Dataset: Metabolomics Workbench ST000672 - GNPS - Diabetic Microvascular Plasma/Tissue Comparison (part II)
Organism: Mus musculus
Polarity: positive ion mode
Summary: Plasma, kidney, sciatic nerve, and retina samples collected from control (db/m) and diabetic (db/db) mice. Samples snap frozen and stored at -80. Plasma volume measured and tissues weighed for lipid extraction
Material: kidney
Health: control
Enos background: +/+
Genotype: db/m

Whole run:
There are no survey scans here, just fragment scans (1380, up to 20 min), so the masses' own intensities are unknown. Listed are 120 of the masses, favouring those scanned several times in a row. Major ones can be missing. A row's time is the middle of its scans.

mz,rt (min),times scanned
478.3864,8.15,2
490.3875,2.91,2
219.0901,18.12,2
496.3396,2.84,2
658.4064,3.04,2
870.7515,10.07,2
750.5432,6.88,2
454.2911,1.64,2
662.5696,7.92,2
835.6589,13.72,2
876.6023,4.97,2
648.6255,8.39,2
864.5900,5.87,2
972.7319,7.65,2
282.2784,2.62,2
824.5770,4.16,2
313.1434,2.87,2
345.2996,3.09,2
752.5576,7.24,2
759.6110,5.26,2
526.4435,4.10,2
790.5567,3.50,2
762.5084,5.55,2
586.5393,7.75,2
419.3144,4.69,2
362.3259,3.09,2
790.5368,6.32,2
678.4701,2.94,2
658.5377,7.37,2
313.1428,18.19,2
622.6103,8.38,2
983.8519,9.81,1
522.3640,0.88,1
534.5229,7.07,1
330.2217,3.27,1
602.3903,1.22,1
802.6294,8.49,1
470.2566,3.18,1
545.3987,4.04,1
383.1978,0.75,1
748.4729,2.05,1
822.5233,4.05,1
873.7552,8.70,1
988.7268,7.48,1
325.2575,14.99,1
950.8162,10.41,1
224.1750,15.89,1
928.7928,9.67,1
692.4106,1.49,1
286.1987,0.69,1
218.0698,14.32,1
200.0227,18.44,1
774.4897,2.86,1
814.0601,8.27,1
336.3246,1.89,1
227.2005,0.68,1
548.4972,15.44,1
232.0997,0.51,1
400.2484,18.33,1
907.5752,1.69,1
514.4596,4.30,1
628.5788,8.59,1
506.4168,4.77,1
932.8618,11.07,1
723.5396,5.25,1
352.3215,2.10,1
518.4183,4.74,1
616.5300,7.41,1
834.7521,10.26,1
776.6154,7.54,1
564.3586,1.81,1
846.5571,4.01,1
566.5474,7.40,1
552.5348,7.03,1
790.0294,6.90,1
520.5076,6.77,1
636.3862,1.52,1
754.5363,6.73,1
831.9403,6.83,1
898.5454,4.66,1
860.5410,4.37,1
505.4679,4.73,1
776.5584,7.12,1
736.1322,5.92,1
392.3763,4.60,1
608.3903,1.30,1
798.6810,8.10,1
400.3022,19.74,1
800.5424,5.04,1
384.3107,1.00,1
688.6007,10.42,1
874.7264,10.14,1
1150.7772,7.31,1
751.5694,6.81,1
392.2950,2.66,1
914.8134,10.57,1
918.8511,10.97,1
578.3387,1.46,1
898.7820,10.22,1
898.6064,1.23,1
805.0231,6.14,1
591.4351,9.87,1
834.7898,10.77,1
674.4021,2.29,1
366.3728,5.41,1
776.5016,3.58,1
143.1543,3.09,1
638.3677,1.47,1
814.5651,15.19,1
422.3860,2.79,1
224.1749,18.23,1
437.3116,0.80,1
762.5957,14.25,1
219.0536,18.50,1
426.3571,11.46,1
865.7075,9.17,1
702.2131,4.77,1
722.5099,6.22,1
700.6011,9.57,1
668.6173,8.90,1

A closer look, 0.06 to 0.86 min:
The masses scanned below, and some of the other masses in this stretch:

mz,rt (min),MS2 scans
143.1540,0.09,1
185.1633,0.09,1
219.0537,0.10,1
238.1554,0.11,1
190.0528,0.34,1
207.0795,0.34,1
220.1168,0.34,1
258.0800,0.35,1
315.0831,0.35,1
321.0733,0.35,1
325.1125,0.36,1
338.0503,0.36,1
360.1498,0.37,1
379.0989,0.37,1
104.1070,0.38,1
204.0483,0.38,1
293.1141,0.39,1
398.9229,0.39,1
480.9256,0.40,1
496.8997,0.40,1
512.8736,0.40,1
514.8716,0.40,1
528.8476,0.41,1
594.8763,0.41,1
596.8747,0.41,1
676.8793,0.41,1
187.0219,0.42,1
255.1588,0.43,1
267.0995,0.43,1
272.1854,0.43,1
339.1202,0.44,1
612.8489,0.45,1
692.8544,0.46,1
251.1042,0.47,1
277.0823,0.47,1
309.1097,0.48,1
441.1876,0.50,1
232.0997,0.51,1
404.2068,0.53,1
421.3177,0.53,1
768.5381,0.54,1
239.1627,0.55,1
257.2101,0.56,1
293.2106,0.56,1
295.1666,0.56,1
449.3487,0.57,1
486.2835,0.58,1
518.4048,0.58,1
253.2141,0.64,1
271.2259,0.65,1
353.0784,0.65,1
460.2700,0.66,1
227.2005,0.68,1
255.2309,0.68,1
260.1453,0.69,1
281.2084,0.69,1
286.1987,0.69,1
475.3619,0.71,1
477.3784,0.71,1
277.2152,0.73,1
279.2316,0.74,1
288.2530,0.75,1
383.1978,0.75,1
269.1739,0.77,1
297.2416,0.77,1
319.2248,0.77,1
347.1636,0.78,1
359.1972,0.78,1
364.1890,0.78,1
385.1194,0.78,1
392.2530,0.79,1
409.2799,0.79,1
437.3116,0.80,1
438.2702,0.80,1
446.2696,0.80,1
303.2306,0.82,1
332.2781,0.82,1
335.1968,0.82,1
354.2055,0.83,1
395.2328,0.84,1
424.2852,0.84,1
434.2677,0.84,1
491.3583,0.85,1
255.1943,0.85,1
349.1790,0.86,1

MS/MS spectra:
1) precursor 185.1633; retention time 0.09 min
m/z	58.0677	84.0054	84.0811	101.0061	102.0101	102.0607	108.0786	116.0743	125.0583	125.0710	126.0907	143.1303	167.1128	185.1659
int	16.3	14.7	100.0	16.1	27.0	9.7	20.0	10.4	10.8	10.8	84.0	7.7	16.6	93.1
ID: Ion formula probably C10H21N2O+. This spectrum alone may not be enough to confirm it.
Peak assignments: 185.1659 C10H21N2O+ (precursor) | 126.0907 C7H12NO+ (C3H9N lost) | 84.0811 C5H10N+

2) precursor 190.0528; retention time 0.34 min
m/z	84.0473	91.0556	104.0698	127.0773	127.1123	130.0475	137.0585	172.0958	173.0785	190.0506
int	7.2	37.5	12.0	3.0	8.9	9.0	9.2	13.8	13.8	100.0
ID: Low-mass fragments fit 104.0698 C4H10NO2+. No formula scored well. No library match.

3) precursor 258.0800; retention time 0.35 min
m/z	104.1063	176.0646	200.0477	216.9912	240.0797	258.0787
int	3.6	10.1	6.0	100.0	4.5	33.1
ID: Ion formula probably C11H16NO4S+. This scan alone may not settle the call. Much of the strong signal is not assigned to this ion.

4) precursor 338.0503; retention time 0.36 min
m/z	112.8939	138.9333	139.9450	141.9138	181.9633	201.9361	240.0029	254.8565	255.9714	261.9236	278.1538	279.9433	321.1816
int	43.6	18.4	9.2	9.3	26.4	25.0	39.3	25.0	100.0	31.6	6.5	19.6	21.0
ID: Likely inorganic or metal-containing ion.

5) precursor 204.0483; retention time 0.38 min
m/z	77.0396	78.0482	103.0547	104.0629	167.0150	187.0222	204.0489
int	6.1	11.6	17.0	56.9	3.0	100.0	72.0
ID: Level 2: 4-(2-Aminoethyl)benzenesulfonyl fluoride | C8H10FNO2S | [M+H]+ | NCCc1ccc(S(=O)(=O)F)cc1 No standard was run, so an isomer is possible.
Peak assignments: 204.0489 C8H11FNO2S+ (precursor) | 187.0222 C8H8FO2S+ (NH3 lost)

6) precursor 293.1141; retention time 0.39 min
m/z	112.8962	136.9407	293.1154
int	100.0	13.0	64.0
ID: Ion formula probably C14H22KO4+. This ion alone may not settle the call. Much of the strong signal is not assigned to this ion.

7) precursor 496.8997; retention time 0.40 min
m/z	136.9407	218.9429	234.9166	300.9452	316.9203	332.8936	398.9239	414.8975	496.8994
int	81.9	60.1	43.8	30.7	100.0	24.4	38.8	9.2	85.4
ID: Likely inorganic or metal-containing ion.

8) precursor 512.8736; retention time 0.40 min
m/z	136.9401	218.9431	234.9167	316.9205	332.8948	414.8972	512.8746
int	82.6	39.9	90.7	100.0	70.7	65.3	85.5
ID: Likely inorganic or metal-containing ion.

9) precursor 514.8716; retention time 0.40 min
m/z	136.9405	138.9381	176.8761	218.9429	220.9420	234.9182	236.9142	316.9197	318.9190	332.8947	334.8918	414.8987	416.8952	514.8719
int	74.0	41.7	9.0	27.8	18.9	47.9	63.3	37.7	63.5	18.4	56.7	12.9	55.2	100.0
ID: Likely inorganic or metal-containing ion.

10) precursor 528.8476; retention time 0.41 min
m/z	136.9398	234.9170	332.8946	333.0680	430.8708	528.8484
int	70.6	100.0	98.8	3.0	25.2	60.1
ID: Likely inorganic or metal-containing ion.

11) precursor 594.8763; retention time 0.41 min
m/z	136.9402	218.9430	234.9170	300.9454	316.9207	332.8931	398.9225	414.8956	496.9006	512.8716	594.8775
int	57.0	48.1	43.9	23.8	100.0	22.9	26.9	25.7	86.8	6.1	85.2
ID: Likely inorganic or metal-containing ion.

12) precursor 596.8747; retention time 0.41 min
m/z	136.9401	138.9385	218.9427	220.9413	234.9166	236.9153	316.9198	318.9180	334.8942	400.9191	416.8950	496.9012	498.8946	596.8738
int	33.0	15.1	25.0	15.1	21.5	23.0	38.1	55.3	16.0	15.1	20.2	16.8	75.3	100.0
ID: Likely inorganic or metal-containing ion.

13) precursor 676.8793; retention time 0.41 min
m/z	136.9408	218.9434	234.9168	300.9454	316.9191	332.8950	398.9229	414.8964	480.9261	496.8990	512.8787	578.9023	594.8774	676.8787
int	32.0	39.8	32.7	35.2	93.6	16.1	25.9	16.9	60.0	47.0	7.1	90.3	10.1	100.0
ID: Likely inorganic or metal-containing ion.

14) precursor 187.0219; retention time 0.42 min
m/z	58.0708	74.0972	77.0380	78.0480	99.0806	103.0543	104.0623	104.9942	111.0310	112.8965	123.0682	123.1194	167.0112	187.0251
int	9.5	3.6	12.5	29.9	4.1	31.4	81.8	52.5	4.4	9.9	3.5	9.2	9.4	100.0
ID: Appears at about the same time as scan 5, and the two masses fit one molecule, C8H10FNO2S, as [M+H]+ there and [M+H-NH3]+ here. Without that clue: No formula scored well. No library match.

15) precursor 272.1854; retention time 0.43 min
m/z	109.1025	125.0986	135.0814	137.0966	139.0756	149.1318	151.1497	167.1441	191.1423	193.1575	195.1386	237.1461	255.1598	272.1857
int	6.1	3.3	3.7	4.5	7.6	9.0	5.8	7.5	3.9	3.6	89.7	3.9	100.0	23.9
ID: Ion formula C14H26NO4+; adduct and structure open.
Peak assignments: 272.1857 C14H26NO4+ (precursor) | 255.1598 C14H23O4+ (NH3 lost) | 195.1386 C12H19O2+ (C2H7NO2 lost) | 167.1441 C11H19O+ | 149.1318 C11H17+ | 139.0756 C8H11O2+ | 137.0966 C9H13O+

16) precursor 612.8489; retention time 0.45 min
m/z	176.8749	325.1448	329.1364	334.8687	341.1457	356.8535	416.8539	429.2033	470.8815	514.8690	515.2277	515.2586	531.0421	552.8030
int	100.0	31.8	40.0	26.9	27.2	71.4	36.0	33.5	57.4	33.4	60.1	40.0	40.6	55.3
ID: Likely inorganic or metal-containing ion. This scan alone may not settle the call.

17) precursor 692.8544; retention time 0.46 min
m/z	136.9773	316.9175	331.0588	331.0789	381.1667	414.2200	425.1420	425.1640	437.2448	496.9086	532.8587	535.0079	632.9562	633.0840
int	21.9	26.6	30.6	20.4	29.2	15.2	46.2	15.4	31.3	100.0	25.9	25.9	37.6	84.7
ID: Likely inorganic or metal-containing ion. This scan alone may not settle the call.

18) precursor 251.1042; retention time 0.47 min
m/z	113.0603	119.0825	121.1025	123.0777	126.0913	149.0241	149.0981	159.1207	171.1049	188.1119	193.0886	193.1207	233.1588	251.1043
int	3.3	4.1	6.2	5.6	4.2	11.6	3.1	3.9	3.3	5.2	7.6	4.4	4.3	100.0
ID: Low-mass fragments fit 113.0603 C6H9O2+. No formula scored well. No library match.

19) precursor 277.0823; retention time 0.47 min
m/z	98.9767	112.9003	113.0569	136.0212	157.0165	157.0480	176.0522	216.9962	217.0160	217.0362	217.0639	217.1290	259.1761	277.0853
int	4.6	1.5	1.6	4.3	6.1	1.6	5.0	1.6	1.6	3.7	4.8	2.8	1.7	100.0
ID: No formula scored well. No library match.

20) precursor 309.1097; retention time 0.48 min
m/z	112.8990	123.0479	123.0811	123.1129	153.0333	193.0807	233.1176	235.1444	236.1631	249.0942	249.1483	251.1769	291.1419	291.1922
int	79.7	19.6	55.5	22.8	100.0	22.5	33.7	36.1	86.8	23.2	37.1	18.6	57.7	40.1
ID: Low-mass fragments fit 123.0811 C8H11O+. No formula scored well. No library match.

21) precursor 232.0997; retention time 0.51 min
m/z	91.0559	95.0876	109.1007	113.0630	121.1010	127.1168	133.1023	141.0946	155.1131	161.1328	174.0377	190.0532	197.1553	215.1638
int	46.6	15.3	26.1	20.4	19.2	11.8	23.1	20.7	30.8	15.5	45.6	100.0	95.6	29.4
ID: Losses from the precursor: C3H6 to 190.0532. Low-mass fragments fit 133.1023 C10H13+, 121.1010 C9H13+, 109.1007 C8H13+. No formula scored well. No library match.

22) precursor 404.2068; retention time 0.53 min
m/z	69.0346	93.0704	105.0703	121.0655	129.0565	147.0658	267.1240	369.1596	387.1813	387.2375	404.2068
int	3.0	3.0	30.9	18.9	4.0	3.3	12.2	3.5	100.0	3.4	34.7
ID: C22H30NO6+; most likely C22H26O6 as [M+NH4]+. No structure assigned.
Peak assignments: 404.2068 C22H30NO6+ (precursor) | 387.1813 C22H27O6+ (NH3 lost) | 267.1240 C14H19O5+ | 121.0655 C8H9O+ | 105.0703 C8H9+
Candidates for C22H26O6 [M+NH4]+, with the chance of each: Cc1ccc(C2OC3COC(c4ccc(C)cc4)OC3C(C(O)CO)O2)cc1 47% | Cc1cccc(C2OC3COC(c4cccc(C)c4)OC3C(C(O)CO)O2)c1 6% | Cc1ccccc1C1OC2COC(c3ccccc3C)OC2C(C(O)CO)O1 5% | Cc1ccc(C2OCC(C3OC(c4ccc(C)cc4)OC3C(O)CO)O2)cc1 4% | none of these 38%

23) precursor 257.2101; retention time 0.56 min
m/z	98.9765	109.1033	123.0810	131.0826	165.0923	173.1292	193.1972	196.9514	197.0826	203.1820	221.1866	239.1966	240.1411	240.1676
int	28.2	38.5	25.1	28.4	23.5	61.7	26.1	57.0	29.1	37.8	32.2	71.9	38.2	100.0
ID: Ion formula probably C15H29O3+.

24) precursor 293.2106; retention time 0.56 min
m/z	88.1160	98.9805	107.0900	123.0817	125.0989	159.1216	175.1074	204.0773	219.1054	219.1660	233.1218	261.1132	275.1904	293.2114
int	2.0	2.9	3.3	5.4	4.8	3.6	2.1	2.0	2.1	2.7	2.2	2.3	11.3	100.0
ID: No formula scored well. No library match.

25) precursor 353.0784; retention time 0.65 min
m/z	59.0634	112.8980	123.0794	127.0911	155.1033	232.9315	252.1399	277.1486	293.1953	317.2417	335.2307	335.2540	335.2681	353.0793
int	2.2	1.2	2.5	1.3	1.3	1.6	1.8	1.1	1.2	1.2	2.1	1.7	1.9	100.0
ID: No formula scored well. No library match.

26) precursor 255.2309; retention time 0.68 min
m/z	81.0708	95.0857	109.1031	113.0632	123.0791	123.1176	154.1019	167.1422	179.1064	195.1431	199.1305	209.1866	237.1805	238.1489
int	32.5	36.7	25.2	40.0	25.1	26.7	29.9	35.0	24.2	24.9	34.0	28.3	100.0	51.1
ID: Ion formula C16H31O2+; adduct and structure open.

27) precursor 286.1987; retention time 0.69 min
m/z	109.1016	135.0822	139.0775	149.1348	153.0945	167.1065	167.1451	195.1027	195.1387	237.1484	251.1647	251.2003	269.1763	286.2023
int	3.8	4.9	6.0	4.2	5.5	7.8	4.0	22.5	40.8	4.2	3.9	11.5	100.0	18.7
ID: C15H28NO4+; most likely C15H24O4 as [M+NH4]+. No structure assigned.
Peak assignments: 286.2023 C15H28NO4+ (precursor) | 269.1763 C15H25O4+ (NH3 lost) | 237.1484 C14H21O3+ | 195.1387 C12H19O2+ (C3H9NO2 lost) | 167.1065 C10H15O2+

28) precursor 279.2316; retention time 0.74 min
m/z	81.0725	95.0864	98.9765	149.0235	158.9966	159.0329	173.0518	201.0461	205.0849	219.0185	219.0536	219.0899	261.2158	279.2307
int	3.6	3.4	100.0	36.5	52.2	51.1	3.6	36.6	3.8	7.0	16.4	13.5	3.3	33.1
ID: Ion formula probably C18H31O2+. This ion alone may not settle the call. Much of the strong signal is not assigned to this ion.

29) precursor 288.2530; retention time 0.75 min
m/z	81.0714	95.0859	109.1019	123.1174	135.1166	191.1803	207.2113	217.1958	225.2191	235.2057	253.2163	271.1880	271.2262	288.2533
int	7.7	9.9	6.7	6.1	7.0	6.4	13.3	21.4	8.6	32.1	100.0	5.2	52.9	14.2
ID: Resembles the [M+NH4]+ spectrum of Nephrosteranic acid (CCCCCCCCCCCC1OC(=O)C(C)C1C(=O)O, m/z 316.2482); the precursor differs by -CO. Likely C16H30O3, observed as [M+NH4]+. The link is tentative.
Peak assignments: 288.2533 C16H34NO3+ (precursor) | 271.2262 C16H31O3+ (NH3 lost) | 253.2163 C16H29O2+ (H2O + NH3 lost) | 235.2057 C16H27O+ (2 H2O + NH3 lost) | 217.1958 C16H25+ | 207.2113 C15H27+ | 135.1166 C10H15+ | 123.1174 C9H15+ | 109.1019 C8H13+ | 95.0859 C7H11+

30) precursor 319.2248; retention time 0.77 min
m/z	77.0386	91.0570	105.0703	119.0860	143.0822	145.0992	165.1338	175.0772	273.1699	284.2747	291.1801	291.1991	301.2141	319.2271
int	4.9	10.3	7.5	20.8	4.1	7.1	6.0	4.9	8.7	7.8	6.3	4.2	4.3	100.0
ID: Ion formula C18H32NaO3+; adduct and structure open. This ion alone may not settle the call.

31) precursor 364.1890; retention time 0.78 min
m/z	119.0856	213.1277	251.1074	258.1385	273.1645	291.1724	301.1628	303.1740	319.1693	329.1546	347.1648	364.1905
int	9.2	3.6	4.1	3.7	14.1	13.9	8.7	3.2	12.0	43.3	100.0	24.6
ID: Ion formula C23H26NO3+; adduct and structure open.
Peak assignments: 364.1905 C23H26NO3+ (precursor) | 347.1648 C23H23O3+ (NH3 lost) | 329.1546 C23H21O2+ (H2O + NH3 lost) | 319.1693 C22H23O2+ (CH3NO lost) | 273.1645 C21H21+ (C2H5NO3 lost) | 251.1074 C17H15O2+ | 119.0856 C9H11+

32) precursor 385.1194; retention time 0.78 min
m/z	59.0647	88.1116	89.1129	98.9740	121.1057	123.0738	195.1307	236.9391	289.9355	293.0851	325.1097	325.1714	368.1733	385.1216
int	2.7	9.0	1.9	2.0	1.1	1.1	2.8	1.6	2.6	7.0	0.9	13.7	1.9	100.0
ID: Ion formula probably C23H22KO3+. This ion alone may not settle the call.

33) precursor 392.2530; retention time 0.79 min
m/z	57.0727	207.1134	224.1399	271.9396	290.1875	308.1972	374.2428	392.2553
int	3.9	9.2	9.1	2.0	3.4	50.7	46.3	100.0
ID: Ion formula C21H34N3O4+; adduct and structure open.
Peak assignments: 392.2553 C21H34N3O4+ (precursor) | 374.2428 C21H32N3O3+ (H2O lost) | 308.1972 C16H26N3O3+ (C5H8O lost) | 290.1875 C16H24N3O2+ | 224.1399 C11H18N3O2+ | 207.1134 C11H15N2O2+

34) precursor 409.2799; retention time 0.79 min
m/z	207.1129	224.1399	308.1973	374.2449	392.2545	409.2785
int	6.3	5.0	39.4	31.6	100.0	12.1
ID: Ion formula probably C21H37N4O4+.
Peak assignments: 409.2785 C21H37N4O4+ (precursor) | 392.2545 C21H34N3O4+ (NH3 lost) | 374.2449 C21H32N3O3+ (H2O + NH3 lost) | 308.1973 C16H26N3O3+ | 224.1399 C11H18N3O2+ | 207.1129 C11H15N2O2+

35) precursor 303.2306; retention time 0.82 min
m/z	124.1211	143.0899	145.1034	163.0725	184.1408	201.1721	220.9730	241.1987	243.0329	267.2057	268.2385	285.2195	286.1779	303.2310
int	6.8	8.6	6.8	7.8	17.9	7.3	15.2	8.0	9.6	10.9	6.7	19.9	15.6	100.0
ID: Ion formula probably C20H31O2+.

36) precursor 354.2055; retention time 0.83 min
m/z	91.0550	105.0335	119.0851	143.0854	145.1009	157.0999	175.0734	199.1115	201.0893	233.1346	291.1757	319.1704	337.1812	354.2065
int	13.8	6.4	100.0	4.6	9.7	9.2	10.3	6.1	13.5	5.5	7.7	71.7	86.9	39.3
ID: Ion formula C22H28NO3+; adduct and structure open.
Peak assignments: 354.2065 C22H28NO3+ (precursor) | 337.1812 C22H25O3+ (NH3 lost) | 319.1704 C22H23O2+ (H2O + NH3 lost) | 291.1757 C21H23O+ (CH5NO2 lost) | 199.1115 C14H15O+ | 145.1009 C11H13+ | 143.0854 C11H11+ | 119.0851 C9H11+ | 105.0335 C7H5O+ | 91.0550 C7H7+

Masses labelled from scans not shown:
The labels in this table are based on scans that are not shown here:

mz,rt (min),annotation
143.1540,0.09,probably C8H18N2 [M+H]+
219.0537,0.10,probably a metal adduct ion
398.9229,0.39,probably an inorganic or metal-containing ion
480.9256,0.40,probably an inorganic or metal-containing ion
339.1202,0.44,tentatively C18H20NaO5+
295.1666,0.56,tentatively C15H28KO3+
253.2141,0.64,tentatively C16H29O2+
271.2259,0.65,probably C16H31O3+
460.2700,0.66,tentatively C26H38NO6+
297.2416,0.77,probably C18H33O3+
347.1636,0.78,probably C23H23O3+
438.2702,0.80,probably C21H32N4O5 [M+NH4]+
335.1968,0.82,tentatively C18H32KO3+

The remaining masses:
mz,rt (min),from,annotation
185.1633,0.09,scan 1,tentatively C10H21N2O+
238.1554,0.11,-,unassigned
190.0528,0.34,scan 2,unassigned
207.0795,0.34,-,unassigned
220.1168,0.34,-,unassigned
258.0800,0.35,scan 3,tentatively C11H16NO4S+ (the spectrum may be mixed)
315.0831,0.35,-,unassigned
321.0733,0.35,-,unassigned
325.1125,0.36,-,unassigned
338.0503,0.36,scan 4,probably an inorganic or metal-containing ion
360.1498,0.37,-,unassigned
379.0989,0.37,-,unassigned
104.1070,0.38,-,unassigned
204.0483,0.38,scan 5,"putatively 4-(2-Aminoethyl)benzenesulfonyl fluoride, C8H10FNO2S [M+H]+, usually a lab contaminant"
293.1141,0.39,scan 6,tentatively C14H22KO4+ (the spectrum may be mixed)
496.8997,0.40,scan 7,probably an inorganic or metal-containing ion
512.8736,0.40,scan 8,probably an inorganic or metal-containing ion
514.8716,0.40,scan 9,probably an inorganic or metal-containing ion
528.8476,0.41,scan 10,probably an inorganic or metal-containing ion
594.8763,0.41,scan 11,probably an inorganic or metal-containing ion
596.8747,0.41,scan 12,probably an inorganic or metal-containing ion
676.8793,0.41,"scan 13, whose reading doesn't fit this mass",unassigned
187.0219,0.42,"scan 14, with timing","probably [M+H-NH3]+ of the molecule that gives 204.0483 (putatively 4-(2-Aminoethyl)benzenesulfonyl fluoride), usually a lab contaminant"
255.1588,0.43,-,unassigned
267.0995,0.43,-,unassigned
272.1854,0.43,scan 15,C14H26NO4+
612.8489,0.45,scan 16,probably an inorganic or metal-containing ion
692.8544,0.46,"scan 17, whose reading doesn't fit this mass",unassigned
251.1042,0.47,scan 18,unassigned
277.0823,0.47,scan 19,unassigned
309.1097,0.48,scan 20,unassigned
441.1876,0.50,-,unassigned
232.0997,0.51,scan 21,unassigned
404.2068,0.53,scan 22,probably C22H26O6 [M+NH4]+
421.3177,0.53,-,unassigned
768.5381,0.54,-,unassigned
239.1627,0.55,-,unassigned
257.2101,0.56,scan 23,tentatively C15H29O3+
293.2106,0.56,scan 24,unassigned
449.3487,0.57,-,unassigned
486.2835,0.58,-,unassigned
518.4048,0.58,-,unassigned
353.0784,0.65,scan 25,unassigned
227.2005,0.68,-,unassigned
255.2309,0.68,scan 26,probably C16H31O2+
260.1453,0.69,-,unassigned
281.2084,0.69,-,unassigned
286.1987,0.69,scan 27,probably C15H24O4 [M+NH4]+
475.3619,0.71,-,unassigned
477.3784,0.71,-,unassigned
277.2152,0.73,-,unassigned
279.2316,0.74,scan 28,tentatively C18H31O2+ (the spectrum may be mixed)
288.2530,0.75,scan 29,probably C16H30O3 [M+NH4]+
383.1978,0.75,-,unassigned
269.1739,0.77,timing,probably [M+H]+ of the molecule that gives 286.1987 (C15H24O4)
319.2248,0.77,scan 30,probably C18H32NaO3+
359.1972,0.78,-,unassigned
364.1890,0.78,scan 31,C23H26NO3+
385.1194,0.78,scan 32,tentatively C23H22KO3+
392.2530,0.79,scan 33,C21H34N3O4+
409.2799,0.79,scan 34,tentatively C21H37N4O4+
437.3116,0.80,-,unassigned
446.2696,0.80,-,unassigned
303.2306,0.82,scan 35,tentatively C20H31O2+
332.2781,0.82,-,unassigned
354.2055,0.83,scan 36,C22H28NO3+
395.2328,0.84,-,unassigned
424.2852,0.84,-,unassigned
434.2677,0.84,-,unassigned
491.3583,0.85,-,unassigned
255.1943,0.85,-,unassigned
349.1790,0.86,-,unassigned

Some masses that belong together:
- At 0.38 min, 2 masses probably come from one molecule, putatively 4-(2-Aminoethyl)benzenesulfonyl fluoride (C8H10FNO2S), usually a lab contaminant: 204.0483 [M+H]+ and 187.0219 [M+H-NH3]+.
- At 0.69 min, 2 masses probably come from one molecule, C15H24O4: 286.1987 [M+NH4]+ and 269.1739 [M+H]+.